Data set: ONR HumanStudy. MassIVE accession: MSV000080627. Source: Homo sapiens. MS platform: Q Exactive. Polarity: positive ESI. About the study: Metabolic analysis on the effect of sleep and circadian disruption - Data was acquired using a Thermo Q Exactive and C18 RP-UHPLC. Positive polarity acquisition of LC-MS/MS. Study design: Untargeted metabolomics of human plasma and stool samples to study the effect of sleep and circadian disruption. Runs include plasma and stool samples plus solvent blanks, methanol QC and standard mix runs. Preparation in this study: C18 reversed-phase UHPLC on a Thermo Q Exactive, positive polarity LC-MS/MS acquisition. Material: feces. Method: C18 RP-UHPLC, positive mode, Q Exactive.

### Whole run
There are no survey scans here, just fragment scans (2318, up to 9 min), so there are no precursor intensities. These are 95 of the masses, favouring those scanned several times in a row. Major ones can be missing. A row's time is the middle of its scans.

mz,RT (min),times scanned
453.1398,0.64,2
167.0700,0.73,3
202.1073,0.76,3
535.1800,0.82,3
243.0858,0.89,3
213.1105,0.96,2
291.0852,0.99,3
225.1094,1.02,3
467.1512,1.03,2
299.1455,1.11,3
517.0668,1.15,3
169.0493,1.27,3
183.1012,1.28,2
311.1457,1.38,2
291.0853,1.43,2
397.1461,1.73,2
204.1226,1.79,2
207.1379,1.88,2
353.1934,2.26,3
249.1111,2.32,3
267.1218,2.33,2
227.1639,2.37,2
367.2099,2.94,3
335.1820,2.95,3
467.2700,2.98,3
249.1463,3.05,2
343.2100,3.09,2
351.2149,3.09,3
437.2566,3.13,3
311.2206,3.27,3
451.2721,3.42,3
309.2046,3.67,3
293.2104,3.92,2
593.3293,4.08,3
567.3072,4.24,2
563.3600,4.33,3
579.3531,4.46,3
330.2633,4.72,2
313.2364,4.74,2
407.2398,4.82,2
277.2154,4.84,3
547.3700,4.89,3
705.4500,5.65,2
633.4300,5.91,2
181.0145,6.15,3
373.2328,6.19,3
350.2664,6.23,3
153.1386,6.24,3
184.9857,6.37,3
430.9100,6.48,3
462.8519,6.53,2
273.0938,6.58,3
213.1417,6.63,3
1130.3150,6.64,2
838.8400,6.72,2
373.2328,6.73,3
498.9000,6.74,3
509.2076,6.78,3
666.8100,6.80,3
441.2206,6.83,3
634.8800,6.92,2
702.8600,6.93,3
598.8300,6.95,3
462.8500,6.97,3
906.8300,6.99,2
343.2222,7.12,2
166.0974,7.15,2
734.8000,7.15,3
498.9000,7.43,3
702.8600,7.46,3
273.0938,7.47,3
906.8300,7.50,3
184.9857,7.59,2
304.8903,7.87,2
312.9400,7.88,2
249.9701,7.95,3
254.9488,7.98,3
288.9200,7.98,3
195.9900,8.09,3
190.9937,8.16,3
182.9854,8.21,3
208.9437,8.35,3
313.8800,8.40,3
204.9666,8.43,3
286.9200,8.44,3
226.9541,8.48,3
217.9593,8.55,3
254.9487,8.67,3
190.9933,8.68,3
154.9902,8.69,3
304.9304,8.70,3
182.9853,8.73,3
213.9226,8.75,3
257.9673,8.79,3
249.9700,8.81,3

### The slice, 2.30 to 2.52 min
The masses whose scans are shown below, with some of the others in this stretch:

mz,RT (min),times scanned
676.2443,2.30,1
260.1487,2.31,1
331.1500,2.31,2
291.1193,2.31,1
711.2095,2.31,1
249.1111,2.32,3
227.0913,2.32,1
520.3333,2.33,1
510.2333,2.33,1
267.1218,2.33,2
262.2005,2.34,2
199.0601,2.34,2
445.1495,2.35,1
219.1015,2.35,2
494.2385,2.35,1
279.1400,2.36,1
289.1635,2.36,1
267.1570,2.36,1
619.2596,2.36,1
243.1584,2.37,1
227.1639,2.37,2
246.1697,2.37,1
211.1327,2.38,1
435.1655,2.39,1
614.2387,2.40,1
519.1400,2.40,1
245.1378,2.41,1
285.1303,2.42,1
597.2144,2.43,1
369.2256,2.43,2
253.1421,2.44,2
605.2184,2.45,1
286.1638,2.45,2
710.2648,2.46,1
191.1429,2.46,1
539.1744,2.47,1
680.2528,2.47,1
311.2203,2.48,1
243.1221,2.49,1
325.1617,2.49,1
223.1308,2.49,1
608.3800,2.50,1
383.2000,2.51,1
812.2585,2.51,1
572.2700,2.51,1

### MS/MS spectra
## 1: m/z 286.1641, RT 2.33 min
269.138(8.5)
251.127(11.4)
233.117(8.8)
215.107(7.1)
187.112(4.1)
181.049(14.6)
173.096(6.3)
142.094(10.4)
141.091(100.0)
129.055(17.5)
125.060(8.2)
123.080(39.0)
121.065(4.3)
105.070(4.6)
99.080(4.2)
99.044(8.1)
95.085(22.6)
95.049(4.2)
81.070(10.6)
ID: Likely formula C14H20O5 ([M+NH4]+, ion C14H24NO5+). (p = 0.98).
Candidates for C14H20O5 [M+NH4]+, with the chance of each:
- CC1(C2CCC(C3(C)CCC(=O)O3)O2)CCC(=O)O1 0.10
- none of these 0.90
Assigned peaks:
- m/z 81.070 C6H9+
- m/z 95.049 C6H7O+
- m/z 95.085 C7H11+
- m/z 99.044 C5H7O2+
- m/z 99.080 C6H11O+
- m/z 105.070 C8H9+
- m/z 121.065 C8H9O+
- m/z 125.060 C7H9O2+
- m/z 129.055 C6H9O3+
- m/z 141.091 C8H13O2+
- m/z 173.096 C12H13O+
- m/z 187.112 C13H15O+
- m/z 215.107 C14H15O2+
- m/z 233.117 C14H17O3+ (loss of 2 H2O + NH3)
- m/z 251.127 C14H19O4+ (loss of H2O + NH3)
- m/z 269.138 C14H21O5+ (loss of NH3)

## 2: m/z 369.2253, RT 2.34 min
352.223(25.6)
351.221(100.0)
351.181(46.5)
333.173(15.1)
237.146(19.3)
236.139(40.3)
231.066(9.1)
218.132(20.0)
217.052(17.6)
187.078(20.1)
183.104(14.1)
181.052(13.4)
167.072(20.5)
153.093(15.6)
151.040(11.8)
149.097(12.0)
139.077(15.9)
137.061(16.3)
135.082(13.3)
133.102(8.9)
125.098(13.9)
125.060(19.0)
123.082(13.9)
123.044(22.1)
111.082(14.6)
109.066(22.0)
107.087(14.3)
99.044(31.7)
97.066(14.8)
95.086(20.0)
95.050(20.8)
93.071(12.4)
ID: Low-mass fragments fit 133.102 C10H13+, 111.082 C7H11O+, 107.087 C8H11+, 97.066 C6H9O+, 95.086 C7H11+, 95.050 C6H7O+, 93.071 C7H9+.

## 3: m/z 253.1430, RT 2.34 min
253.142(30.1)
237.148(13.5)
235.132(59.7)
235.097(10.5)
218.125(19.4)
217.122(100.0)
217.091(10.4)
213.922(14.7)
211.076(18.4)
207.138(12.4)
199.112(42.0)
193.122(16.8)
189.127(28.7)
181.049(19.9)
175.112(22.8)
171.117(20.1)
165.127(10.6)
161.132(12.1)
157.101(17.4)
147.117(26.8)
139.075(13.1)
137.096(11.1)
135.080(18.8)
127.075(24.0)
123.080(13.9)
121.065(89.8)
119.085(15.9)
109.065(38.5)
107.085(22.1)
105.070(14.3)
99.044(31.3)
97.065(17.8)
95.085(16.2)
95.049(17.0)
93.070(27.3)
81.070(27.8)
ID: Ion formula C14H21O4+; adduct and structure open. (p = 1.00).
Assigned peaks:
- m/z 81.070 C6H9+
- m/z 93.070 C7H9+
- m/z 95.049 C6H7O+
- m/z 95.085 C7H11+
- m/z 97.065 C6H9O+
- m/z 99.044 C5H7O2+
- m/z 105.070 C8H9+
- m/z 107.085 C8H11+
- m/z 109.065 C7H9O+
- m/z 119.085 C9H11+
- m/z 121.065 C8H9O+
- m/z 127.075 C7H11O2+
- m/z 135.080 C9H11O+
- m/z 137.096 C9H13O+
- m/z 139.075 C8H11O2+
- m/z 147.117 C11H15+
- m/z 157.101 C12H13+
- m/z 161.132 C12H17+ (loss of C2H4O4)
- m/z 165.127 C11H17O+ (loss of C3H4O3)
- m/z 171.117 C13H15+
- m/z 175.112 C12H15O+ (loss of C2H6O3)
- m/z 181.049 C9H9O4+ (loss of C5H12)
- m/z 189.127 C13H17O+ (loss of CH2O2 + H2O)
- m/z 193.122 C12H17O2+ (loss of C2H4O2)
- m/z 199.112 C14H15O+ (loss of 3 H2O)
- m/z 207.138 C13H19O2+ (loss of CH2O2)
- m/z 217.122 C14H17O2+ (loss of 2 H2O)
- m/z 235.132 C14H19O3+ (loss of H2O)
- m/z 253.142 C14H21O4+ (precursor)

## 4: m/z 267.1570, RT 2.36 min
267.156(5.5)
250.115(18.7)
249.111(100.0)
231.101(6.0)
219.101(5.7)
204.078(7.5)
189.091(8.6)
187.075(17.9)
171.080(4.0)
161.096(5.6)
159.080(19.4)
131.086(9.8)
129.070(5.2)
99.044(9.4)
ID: Tentative composition C13H24NaO4+. This ion alone may not settle the call. Much of the strong signal is not assigned to this ion.

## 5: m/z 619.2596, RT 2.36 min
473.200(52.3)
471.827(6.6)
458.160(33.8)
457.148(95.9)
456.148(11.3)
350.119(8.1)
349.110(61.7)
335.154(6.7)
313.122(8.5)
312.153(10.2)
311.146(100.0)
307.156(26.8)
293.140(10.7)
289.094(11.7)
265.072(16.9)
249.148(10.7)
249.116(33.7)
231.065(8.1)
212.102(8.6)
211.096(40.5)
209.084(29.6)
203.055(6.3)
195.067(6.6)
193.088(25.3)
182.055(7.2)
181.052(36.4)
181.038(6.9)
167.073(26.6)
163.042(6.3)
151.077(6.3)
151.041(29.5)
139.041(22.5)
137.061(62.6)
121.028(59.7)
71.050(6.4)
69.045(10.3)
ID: Likely formula C26H44O15 ([M+Na]+, ion C26H44NaO15+). This ion alone may not settle the call. (p = 0.90).
Assigned peaks:
- m/z 71.050 C4H7O+
- m/z 121.028 C7H5O2+
- m/z 203.055 C8H11O6+
- m/z 211.096 C11H15O4+
- m/z 231.065 C13H11O4+
- m/z 249.148 C15H21O3+
- m/z 265.072 C13H13O6+
- m/z 289.094 C12H17O8+
- m/z 293.140 C16H21O5+
- m/z 307.156 C17H23O5+
- m/z 311.146 C14H24NaO6+
- m/z 313.122 C22H17O2+
- m/z 349.110 C12H22NaO10+
- m/z 456.148 C17H28O14+•
- m/z 473.200 C20H34NaO11+

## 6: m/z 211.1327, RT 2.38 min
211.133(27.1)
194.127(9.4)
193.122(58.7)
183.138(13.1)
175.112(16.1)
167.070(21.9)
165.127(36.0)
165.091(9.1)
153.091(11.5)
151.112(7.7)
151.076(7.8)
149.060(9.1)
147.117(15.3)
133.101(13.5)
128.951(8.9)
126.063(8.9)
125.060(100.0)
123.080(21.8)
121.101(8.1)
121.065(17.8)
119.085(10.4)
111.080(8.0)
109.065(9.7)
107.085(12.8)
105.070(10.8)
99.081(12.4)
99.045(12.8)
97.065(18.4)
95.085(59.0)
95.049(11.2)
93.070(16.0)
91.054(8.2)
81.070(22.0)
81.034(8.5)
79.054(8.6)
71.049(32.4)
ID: Ion formula C12H19O3+; adduct and structure open. (p = 1.00).
Assigned peaks:
- m/z 71.049 C4H7O+
- m/z 79.054 C6H7+
- m/z 81.034 C5H5O+
- m/z 81.070 C6H9+
- m/z 91.054 C7H7+
- m/z 93.070 C7H9+
- m/z 95.049 C6H7O+
- m/z 95.085 C7H11+
- m/z 97.065 C6H9O+
- m/z 99.045 C5H7O2+
- m/z 99.081 C6H11O+
- m/z 105.070 C8H9+
- m/z 107.085 C8H11+
- m/z 109.065 C7H9O+
- m/z 111.080 C7H11O+
- m/z 119.085 C9H11+ (loss of C3H8O3)
- m/z 121.065 C8H9O+ (loss of C4H10O2)
- m/z 125.060 C7H9O2+ (loss of C5H10O)
- m/z 133.101 C10H13+ (loss of C2H6O3)
- m/z 147.117 C11H15+ (loss of CH2O2 + H2O)
- m/z 149.060 C9H9O2+
- m/z 151.076 C9H11O2+ (loss of C3H8O)
- m/z 151.112 C10H15O+ (loss of C2H4O2)
- m/z 153.091 C9H13O2+ (loss of C3H6O)
- m/z 165.091 C10H13O2+ (loss of C2H6O)
- m/z 165.127 C11H17O+ (loss of CH2O2)
- m/z 167.070 C9H11O3+ (loss of C3H8)
- m/z 175.112 C12H15O+ (loss of 2 H2O)
- m/z 183.138 C11H19O2+ (loss of CO)
- m/z 193.122 C12H17O2+ (loss of H2O)
- m/z 211.133 C12H19O3+ (precursor)

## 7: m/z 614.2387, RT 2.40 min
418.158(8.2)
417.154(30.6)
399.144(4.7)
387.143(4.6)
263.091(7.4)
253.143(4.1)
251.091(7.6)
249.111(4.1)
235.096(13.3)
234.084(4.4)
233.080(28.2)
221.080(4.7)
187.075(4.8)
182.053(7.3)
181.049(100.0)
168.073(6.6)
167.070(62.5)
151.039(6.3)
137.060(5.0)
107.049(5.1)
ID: Tentative composition C28H40NO14+. A better scan would help confirm this. (p = 0.66).
Assigned peaks:
- m/z 107.049 C7H7O+
- m/z 137.060 C8H9O2+
- m/z 151.039 C8H7O3+
- m/z 167.070 C9H11O3+
- m/z 181.049 C9H9O4+
- m/z 187.075 C12H11O2+
- m/z 221.080 C12H13O4+
- m/z 233.080 C13H13O4+
- m/z 235.096 C13H15O4+
- m/z 249.111 C14H17O4+
- m/z 251.091 C13H15O5+
- m/z 253.143 C14H21O4+
- m/z 263.091 C14H15O5+
- m/z 387.143 C21H23O7+
- m/z 417.154 C22H25O8+

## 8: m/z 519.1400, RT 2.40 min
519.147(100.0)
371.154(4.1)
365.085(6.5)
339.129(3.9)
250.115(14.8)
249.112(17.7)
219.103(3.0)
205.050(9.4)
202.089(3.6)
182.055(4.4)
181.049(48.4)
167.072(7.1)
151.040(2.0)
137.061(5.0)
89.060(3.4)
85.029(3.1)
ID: Low-mass fragments fit 89.060 C4H9O2+, 85.029 C4H5O2+.

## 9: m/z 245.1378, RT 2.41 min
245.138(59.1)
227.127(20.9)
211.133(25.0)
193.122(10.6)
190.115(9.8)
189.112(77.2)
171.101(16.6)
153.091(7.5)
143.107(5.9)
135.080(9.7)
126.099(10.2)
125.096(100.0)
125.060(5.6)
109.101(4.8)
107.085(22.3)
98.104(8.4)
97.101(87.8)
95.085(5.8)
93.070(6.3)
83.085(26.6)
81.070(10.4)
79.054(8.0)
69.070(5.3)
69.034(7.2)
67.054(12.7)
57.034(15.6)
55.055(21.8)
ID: Ion formula C12H21O5+; adduct and structure open. (p = 0.99).
Assigned peaks:
- m/z 55.055 C4H7+
- m/z 57.034 C3H5O+
- m/z 67.054 C5H7+
- m/z 69.034 C4H5O+
- m/z 69.070 C5H9+
- m/z 79.054 C6H7+
- m/z 81.070 C6H9+
- m/z 83.085 C6H11+
- m/z 93.070 C7H9+
- m/z 95.085 C7H11+
- m/z 97.101 C7H13+
- m/z 107.085 C8H11+
- m/z 109.101 C8H13+
- m/z 125.060 C7H9O2+
- m/z 135.080 C9H11O+
- m/z 143.107 C8H15O2+
- m/z 153.091 C9H13O2+ (loss of C3H8O3)
- m/z 171.101 C9H15O3+ (loss of C3H6O2)
- m/z 189.112 C9H17O4+ (loss of C3H4O)
- m/z 227.127 C12H19O4+ (loss of H2O)
- m/z 245.138 C12H21O5+ (precursor)

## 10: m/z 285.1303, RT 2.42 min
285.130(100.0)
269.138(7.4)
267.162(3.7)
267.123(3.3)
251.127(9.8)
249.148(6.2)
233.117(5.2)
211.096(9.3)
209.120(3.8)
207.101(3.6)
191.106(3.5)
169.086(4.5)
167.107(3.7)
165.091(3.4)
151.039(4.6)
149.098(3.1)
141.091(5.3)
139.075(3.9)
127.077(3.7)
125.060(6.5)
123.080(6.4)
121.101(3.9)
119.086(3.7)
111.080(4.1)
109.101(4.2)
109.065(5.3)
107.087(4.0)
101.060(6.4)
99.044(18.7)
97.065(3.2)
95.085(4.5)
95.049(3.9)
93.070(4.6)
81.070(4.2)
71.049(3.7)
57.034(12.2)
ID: Low-mass fragments fit 119.086 C9H11+, 109.101 C8H13+, 107.087 C8H11+, 95.085 C7H11+, 93.070 C7H9+, 81.070 C6H9+, 57.034 C3H5O+. Tentative formulas, best first: C12H22NaO6+ 0.25.

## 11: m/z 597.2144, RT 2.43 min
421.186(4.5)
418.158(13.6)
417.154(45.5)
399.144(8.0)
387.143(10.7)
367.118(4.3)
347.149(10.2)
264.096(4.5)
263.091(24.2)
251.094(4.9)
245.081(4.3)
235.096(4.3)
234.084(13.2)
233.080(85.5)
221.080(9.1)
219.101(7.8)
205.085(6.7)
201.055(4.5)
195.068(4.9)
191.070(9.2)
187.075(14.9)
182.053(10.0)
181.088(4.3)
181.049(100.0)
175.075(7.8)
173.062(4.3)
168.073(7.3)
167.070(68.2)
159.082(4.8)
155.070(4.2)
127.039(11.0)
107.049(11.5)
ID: [M+H]+ of C28H36O14; a weak lead is COc1cc(C(=O)C2COC(c3cc(OC)c(OC4OC(CO)C(O)C(O)C4O)c(OC)c3)C2CO)cc(OC)c1O or something close to it. (p = 0.51).
Assigned peaks:
- m/z 107.049 C7H7O+
- m/z 127.039 C6H7O3+
- m/z 155.070 C8H11O3+
- m/z 167.070 C9H11O3+
- m/z 175.075 C11H11O2+
- m/z 181.049 C9H9O4+
- m/z 187.075 C12H11O2+
- m/z 191.070 C11H11O3+
- m/z 201.055 C12H9O3+
- m/z 205.085 C12H13O3+
- m/z 219.101 C13H15O3+
- m/z 221.080 C12H13O4+
- m/z 233.080 C13H13O4+
- m/z 235.096 C13H15O4+
- m/z 245.081 C14H13O4+
- m/z 263.091 C14H15O5+
- m/z 347.149 C19H23O6+
- m/z 387.143 C21H23O7+
- m/z 399.144 C22H23O7+
- m/z 417.154 C22H25O8+
- m/z 421.186 C22H29O8+

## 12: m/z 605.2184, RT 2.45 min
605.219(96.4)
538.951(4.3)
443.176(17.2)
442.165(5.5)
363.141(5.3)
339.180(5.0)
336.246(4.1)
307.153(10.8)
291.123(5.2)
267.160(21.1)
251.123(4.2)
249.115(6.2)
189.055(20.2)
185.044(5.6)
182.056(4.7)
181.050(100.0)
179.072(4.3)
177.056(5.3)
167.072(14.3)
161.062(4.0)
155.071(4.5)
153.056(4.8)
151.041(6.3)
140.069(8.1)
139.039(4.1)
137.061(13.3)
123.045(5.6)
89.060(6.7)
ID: Likely formula C28H38O13 ([M+Na]+, ion C28H38NaO13+). (p = 0.97).
Candidates for C28H38O13 [M+Na]+, with the chance of each:
- Lyoniresinol 9'-glucoside, COc1cc(C2c3c(cc(OC)c(O)c3OC)CC(CO)C2COC2OC(CO)C(O)C(O)C2O)cc(OC)c1O 0.17
- Tortoside B (Manglieside E), COc1cc(C2OCC(Cc3cc(OC)c(OC4OC(CO)C(O)C(O)C4O)c(OC)c3)C2CO)cc(OC)c1O 0.13
- 5,5'-Dimethoxylariciresinol 4-O-glucoside, COc1cc(CC2COC(c3cc(OC)c(OC4OC(CO)C(O)C(O)C4O)c(OC)c3)C2CO)cc(OC)c1O 0.05
- COc1cc(C2CC(CO)C(Cc3cc(OC)c(OC4OC(CO)C(O)C(O)C4O)c(OC)c3)O2)cc(OC)c1O 0.05
- COc1cc(C2OCC(Cc3ccc(OC)c(OC4OC(CO)C(O)C(O)C4O)c3OC)C2CO)cc(OC)c1O 0.04
- none of these 0.56
Assigned peaks:
- m/z 89.060 C4H9O2+
- m/z 137.061 C8H9O2+
- m/z 139.039 C7H7O3+
- m/z 155.071 C8H11O3+
- m/z 177.056 C10H9O3+
- m/z 181.050 C9H9O4+
- m/z 185.044 C8H9O5+
- m/z 189.055 C11H9O3+
- m/z 267.160 C15H23O4+
- m/z 291.123 C16H19O5+
- m/z 605.219 C28H38NaO13+ (precursor)

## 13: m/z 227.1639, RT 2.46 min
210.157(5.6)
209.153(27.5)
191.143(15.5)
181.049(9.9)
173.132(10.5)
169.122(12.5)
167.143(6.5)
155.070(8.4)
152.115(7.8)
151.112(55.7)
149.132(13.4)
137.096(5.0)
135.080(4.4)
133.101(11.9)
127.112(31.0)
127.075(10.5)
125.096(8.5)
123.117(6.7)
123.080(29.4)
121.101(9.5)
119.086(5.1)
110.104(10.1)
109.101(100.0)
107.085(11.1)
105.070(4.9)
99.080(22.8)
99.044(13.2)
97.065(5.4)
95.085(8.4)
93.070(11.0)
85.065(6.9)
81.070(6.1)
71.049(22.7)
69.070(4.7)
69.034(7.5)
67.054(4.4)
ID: Ion formula C13H23O3+; adduct and structure open. (p = 1.00).
Assigned peaks:
- m/z 67.054 C5H7+
- m/z 69.034 C4H5O+
- m/z 69.070 C5H9+
- m/z 71.049 C4H7O+
- m/z 81.070 C6H9+
- m/z 85.065 C5H9O+
- m/z 93.070 C7H9+
- m/z 95.085 C7H11+
- m/z 97.065 C6H9O+
- m/z 99.044 C5H7O2+
- m/z 99.080 C6H11O+
- m/z 105.070 C8H9+
- m/z 107.085 C8H11+
- m/z 109.101 C8H13+
- m/z 119.086 C9H11+
- m/z 123.117 C9H15+
- m/z 127.075 C7H11O2+
- m/z 127.112 C8H15O+
- m/z 133.101 C10H13+
- m/z 137.096 C9H13O+ (loss of C4H10O2)
- m/z 149.132 C11H17+ (loss of C2H6O3)
- m/z 151.112 C10H15O+ (loss of C3H8O2)
- m/z 155.070 C8H11O3+ (loss of C5H12)
- m/z 167.143 C11H19O+ (loss of C2H4O2)
- m/z 169.122 C10H17O2+ (loss of C3H6O)
- m/z 173.132 C13H17+ (loss of 3 H2O)
- m/z 191.143 C13H19O+ (loss of 2 H2O)
- m/z 209.153 C13H21O2+ (loss of H2O)

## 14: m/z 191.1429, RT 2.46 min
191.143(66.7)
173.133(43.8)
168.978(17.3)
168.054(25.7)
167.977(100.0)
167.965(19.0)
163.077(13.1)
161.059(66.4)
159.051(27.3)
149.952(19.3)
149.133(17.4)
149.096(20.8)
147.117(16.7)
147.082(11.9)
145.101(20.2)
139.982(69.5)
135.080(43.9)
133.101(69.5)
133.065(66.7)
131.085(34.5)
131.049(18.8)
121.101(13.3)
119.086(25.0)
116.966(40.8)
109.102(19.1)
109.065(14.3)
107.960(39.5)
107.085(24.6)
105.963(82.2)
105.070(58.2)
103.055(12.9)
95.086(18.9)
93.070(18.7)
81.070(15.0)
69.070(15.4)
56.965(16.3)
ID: Ion formula C13H19O+; adduct and structure open.

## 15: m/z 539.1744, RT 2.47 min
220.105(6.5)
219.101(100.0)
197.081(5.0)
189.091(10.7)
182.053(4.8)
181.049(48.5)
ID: Likely formula C23H32O13 ([M+Na]+, ion C23H32NaO13+). A better scan would help confirm this. (p = 0.79).
Candidates for C23H32O13 [M+Na]+, with the chance of each:
- COc1cc(C=CCO)cc(OC)c1OC1OC(COC(=O)CC(C)(O)CC(=O)O)C(O)C(O)C1O 0.23
- none of these 0.77
Assigned peaks:
- m/z 181.049 C9H9O4+
- m/z 189.091 C12H13O2+
- m/z 197.081 C10H13O4+
- m/z 219.101 C13H15O3+

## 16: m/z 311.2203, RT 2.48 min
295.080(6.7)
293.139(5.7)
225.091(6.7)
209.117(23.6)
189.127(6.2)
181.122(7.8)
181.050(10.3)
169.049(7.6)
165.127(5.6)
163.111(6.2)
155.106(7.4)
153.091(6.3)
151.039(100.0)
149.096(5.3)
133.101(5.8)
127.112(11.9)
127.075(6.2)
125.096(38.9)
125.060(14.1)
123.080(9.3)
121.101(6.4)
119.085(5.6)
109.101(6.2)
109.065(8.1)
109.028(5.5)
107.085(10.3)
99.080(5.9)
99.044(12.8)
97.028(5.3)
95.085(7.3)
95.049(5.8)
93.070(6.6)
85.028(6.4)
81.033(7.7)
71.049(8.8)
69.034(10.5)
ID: Likely formula C18H30O4 ([M+H]+, ion C18H31O4+). (p = 0.75).
Assigned peaks:
- m/z 69.034 C4H5O+
- m/z 71.049 C4H7O+
- m/z 81.033 C5H5O+
- m/z 85.028 C4H5O2+
- m/z 93.070 C7H9+
- m/z 95.049 C6H7O+
- m/z 95.085 C7H11+
- m/z 97.028 C5H5O2+
- m/z 99.044 C5H7O2+
- m/z 99.080 C6H11O+
- m/z 107.085 C8H11+
- m/z 109.028 C6H5O2+
- m/z 109.065 C7H9O+
- m/z 109.101 C8H13+
- m/z 119.085 C9H11+
- m/z 125.060 C7H9O2+
- m/z 127.075 C7H11O2+
- m/z 127.112 C8H15O+
- m/z 133.101 C10H13+
- m/z 149.096 C10H13O+
- m/z 151.039 C8H7O3+
- m/z 153.091 C9H13O2+
- m/z 155.106 C9H15O2+
- m/z 163.111 C11H15O+
- m/z 165.127 C11H17O+
- m/z 169.049 C8H9O4+
- m/z 181.122 C11H17O2+
- m/z 209.117 C12H17O3+

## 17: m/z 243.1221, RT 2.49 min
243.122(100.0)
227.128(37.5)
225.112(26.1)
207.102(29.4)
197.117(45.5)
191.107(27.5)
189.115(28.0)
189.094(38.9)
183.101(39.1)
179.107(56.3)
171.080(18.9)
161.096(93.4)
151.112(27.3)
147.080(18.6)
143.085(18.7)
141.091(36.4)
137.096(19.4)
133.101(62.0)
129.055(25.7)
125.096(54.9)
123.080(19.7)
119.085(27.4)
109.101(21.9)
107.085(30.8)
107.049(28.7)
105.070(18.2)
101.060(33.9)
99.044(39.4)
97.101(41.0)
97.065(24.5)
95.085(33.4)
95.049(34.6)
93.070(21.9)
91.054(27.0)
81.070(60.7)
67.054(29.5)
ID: Likely formula C12H18O5 ([M+H]+, ion C12H19O5+). (p = 0.84).
Assigned peaks:
- m/z 67.054 C5H7+
- m/z 81.070 C6H9+
- m/z 91.054 C7H7+
- m/z 93.070 C7H9+
- m/z 95.049 C6H7O+
- m/z 95.085 C7H11+
- m/z 97.065 C6H9O+
- m/z 97.101 C7H13+
- m/z 99.044 C5H7O2+
- m/z 101.060 C5H9O2+
- m/z 105.070 C8H9+
- m/z 107.049 C7H7O+
- m/z 107.085 C8H11+
- m/z 109.101 C8H13+
- m/z 119.085 C9H11+
- m/z 129.055 C6H9O3+
- m/z 133.101 C10H13+
- m/z 137.096 C9H13O+
- m/z 141.091 C8H13O2+
- m/z 143.085 C11H11+
- m/z 147.080 C10H11O+
- m/z 151.112 C10H15O+ (loss of C2H4O4)
- m/z 161.096 C11H13O+
- m/z 171.080 C12H11O+
- m/z 179.107 C11H15O2+ (loss of CH2O2 + H2O)
- m/z 183.101 C10H15O3+ (loss of C2H4O2)
- m/z 197.117 C11H17O3+ (loss of CH2O2)
- m/z 207.102 C12H15O3+ (loss of 2 H2O)
- m/z 225.112 C12H17O4+ (loss of H2O)
- m/z 243.122 C12H19O5+ (precursor)

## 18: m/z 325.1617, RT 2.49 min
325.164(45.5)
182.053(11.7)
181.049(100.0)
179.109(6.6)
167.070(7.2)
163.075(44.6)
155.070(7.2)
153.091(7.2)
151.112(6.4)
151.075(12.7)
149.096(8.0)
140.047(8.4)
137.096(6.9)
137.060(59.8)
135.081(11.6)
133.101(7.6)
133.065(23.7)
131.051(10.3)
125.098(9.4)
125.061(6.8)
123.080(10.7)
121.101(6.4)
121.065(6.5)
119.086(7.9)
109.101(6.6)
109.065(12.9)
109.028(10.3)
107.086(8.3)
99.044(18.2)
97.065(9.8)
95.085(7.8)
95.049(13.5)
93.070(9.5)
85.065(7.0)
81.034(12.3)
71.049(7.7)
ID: Likely formula C15H26O6 ([M+Na]+, ion C15H26NaO6+). A better scan would help confirm this. (p = 0.71).
Assigned peaks:
- m/z 71.049 C4H7O+
- m/z 81.034 C5H5O+
- m/z 85.065 C5H9O+
- m/z 93.070 C7H9+
- m/z 95.049 C6H7O+
- m/z 95.085 C7H11+
- m/z 97.065 C6H9O+
- m/z 99.044 C5H7O2+
- m/z 107.086 C8H11+
- m/z 109.028 C6H5O2+
- m/z 109.065 C7H9O+
- m/z 109.101 C8H13+
- m/z 119.086 C9H11+
- m/z 121.065 C8H9O+
- m/z 133.065 C9H9O+
- m/z 133.101 C10H13+
- m/z 135.081 C9H11O+
- m/z 137.060 C8H9O2+
- m/z 137.096 C9H13O+
- m/z 149.096 C10H13O+
- m/z 151.075 C9H11O2+
- m/z 151.112 C10H15O+
- m/z 153.091 C9H13O2+
- m/z 155.070 C8H11O3+
- m/z 163.075 C10H11O2+
- m/z 167.070 C9H11O3+
- m/z 325.164 C15H26NaO6+ (precursor)

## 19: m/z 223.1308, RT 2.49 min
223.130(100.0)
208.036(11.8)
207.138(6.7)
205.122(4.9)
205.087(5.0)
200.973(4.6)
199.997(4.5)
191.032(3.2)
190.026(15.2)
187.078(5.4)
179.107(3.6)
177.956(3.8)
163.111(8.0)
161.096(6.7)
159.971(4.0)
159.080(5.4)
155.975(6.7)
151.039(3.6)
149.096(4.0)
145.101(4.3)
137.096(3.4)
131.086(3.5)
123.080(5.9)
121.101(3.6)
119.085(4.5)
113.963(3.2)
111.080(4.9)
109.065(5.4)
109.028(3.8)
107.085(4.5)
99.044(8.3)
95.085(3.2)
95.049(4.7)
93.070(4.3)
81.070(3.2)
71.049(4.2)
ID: Reads as inorganic or metal-containing ion. A better scan would help confirm this. (p = 0.78)

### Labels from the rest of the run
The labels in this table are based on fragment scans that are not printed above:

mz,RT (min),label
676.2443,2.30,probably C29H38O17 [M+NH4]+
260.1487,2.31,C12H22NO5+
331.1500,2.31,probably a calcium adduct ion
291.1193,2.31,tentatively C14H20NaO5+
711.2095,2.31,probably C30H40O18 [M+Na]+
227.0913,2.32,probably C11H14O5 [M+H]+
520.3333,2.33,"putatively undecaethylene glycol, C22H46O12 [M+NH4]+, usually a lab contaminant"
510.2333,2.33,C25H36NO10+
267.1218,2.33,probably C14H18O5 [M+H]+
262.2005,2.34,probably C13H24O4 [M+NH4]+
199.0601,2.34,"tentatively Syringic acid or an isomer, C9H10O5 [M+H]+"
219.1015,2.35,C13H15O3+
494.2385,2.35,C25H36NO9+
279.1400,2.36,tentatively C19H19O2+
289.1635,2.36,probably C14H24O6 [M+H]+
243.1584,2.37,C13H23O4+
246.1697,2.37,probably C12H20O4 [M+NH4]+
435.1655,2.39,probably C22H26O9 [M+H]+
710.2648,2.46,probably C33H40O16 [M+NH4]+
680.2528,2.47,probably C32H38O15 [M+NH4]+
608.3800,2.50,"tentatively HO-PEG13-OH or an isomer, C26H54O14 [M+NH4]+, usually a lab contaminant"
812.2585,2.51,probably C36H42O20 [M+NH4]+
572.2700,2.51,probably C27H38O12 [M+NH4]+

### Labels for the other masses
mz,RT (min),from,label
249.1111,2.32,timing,probably [M+H-H2O]+ of the molecule that gives 267.1218 (C14H18O5)
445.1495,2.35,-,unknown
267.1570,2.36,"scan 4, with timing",probably [M+Na]+ of the molecule that gives 262.2005 (C13H24O4)
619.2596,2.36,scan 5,probably C26H44O15 [M+Na]+
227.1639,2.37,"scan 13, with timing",probably [M+H-H2O]+ of the molecule that gives 262.2005 (C13H24O4)
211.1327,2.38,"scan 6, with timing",probably [M+H-H2O]+ of the molecule that gives 246.1697 (C12H20O4)
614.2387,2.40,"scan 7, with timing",probably [M+NH4]+ of the molecule that gives 597.2144 (C28H36O14)
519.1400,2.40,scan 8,unknown
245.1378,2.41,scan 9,C12H21O5+
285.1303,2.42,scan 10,unknown
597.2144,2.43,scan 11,"tentatively COc1cc(C(=O)C2COC(c3cc(OC)c(OC4OC(CO)C(O)C(O)C4O)c(OC)c3)C2CO)cc(OC)c1O or an isomer, C28H36O14 [M+H]+"
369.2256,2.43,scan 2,unknown
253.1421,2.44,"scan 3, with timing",probably [M+H-2H2O]+ of the molecule that gives 289.1635 (C14H24O6)
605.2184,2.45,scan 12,probably C28H38O13 [M+Na]+
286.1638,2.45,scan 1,probably C14H20O5 [M+NH4]+
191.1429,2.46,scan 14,probably C13H19O+
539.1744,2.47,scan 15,probably C23H32O13 [M+Na]+
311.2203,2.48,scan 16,probably C18H30O4 [M+H]+
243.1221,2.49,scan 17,probably C12H18O5 [M+H]+
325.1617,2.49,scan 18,probably C15H26O6 [M+Na]+
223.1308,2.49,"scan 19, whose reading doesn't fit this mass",unknown
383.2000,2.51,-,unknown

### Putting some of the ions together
- At 2.33 min, 2 masses probably come from one molecule, C14H18O5: 267.1218 [M+H]+ and 249.1111 [M+H-H2O]+.
- At 2.34 min, 3 masses probably come from one molecule, C13H24O4: 262.2005 [M+NH4]+, 267.1570 [M+Na]+ and 227.1639 [M+H-H2O]+.
- At 2.36 min, 2 masses probably come from one molecule, C14H24O6: 289.1635 [M+H]+ and 253.1421 [M+H-2H2O]+.
- At 2.37 min, 2 masses probably come from one molecule, C12H20O4: 246.1697 [M+NH4]+ and 211.1327 [M+H-H2O]+.
- At 2.43 min, 2 masses probably come from one molecule, tentatively COc1cc(C(=O)C2COC(c3cc(OC)c(OC4OC(CO)C(O)C(O)C4O)c(OC)c3)C2CO)cc(OC)c1O or an isomer (C28H36O14): 597.2144 [M+H]+ and 614.2387 [M+NH4]+.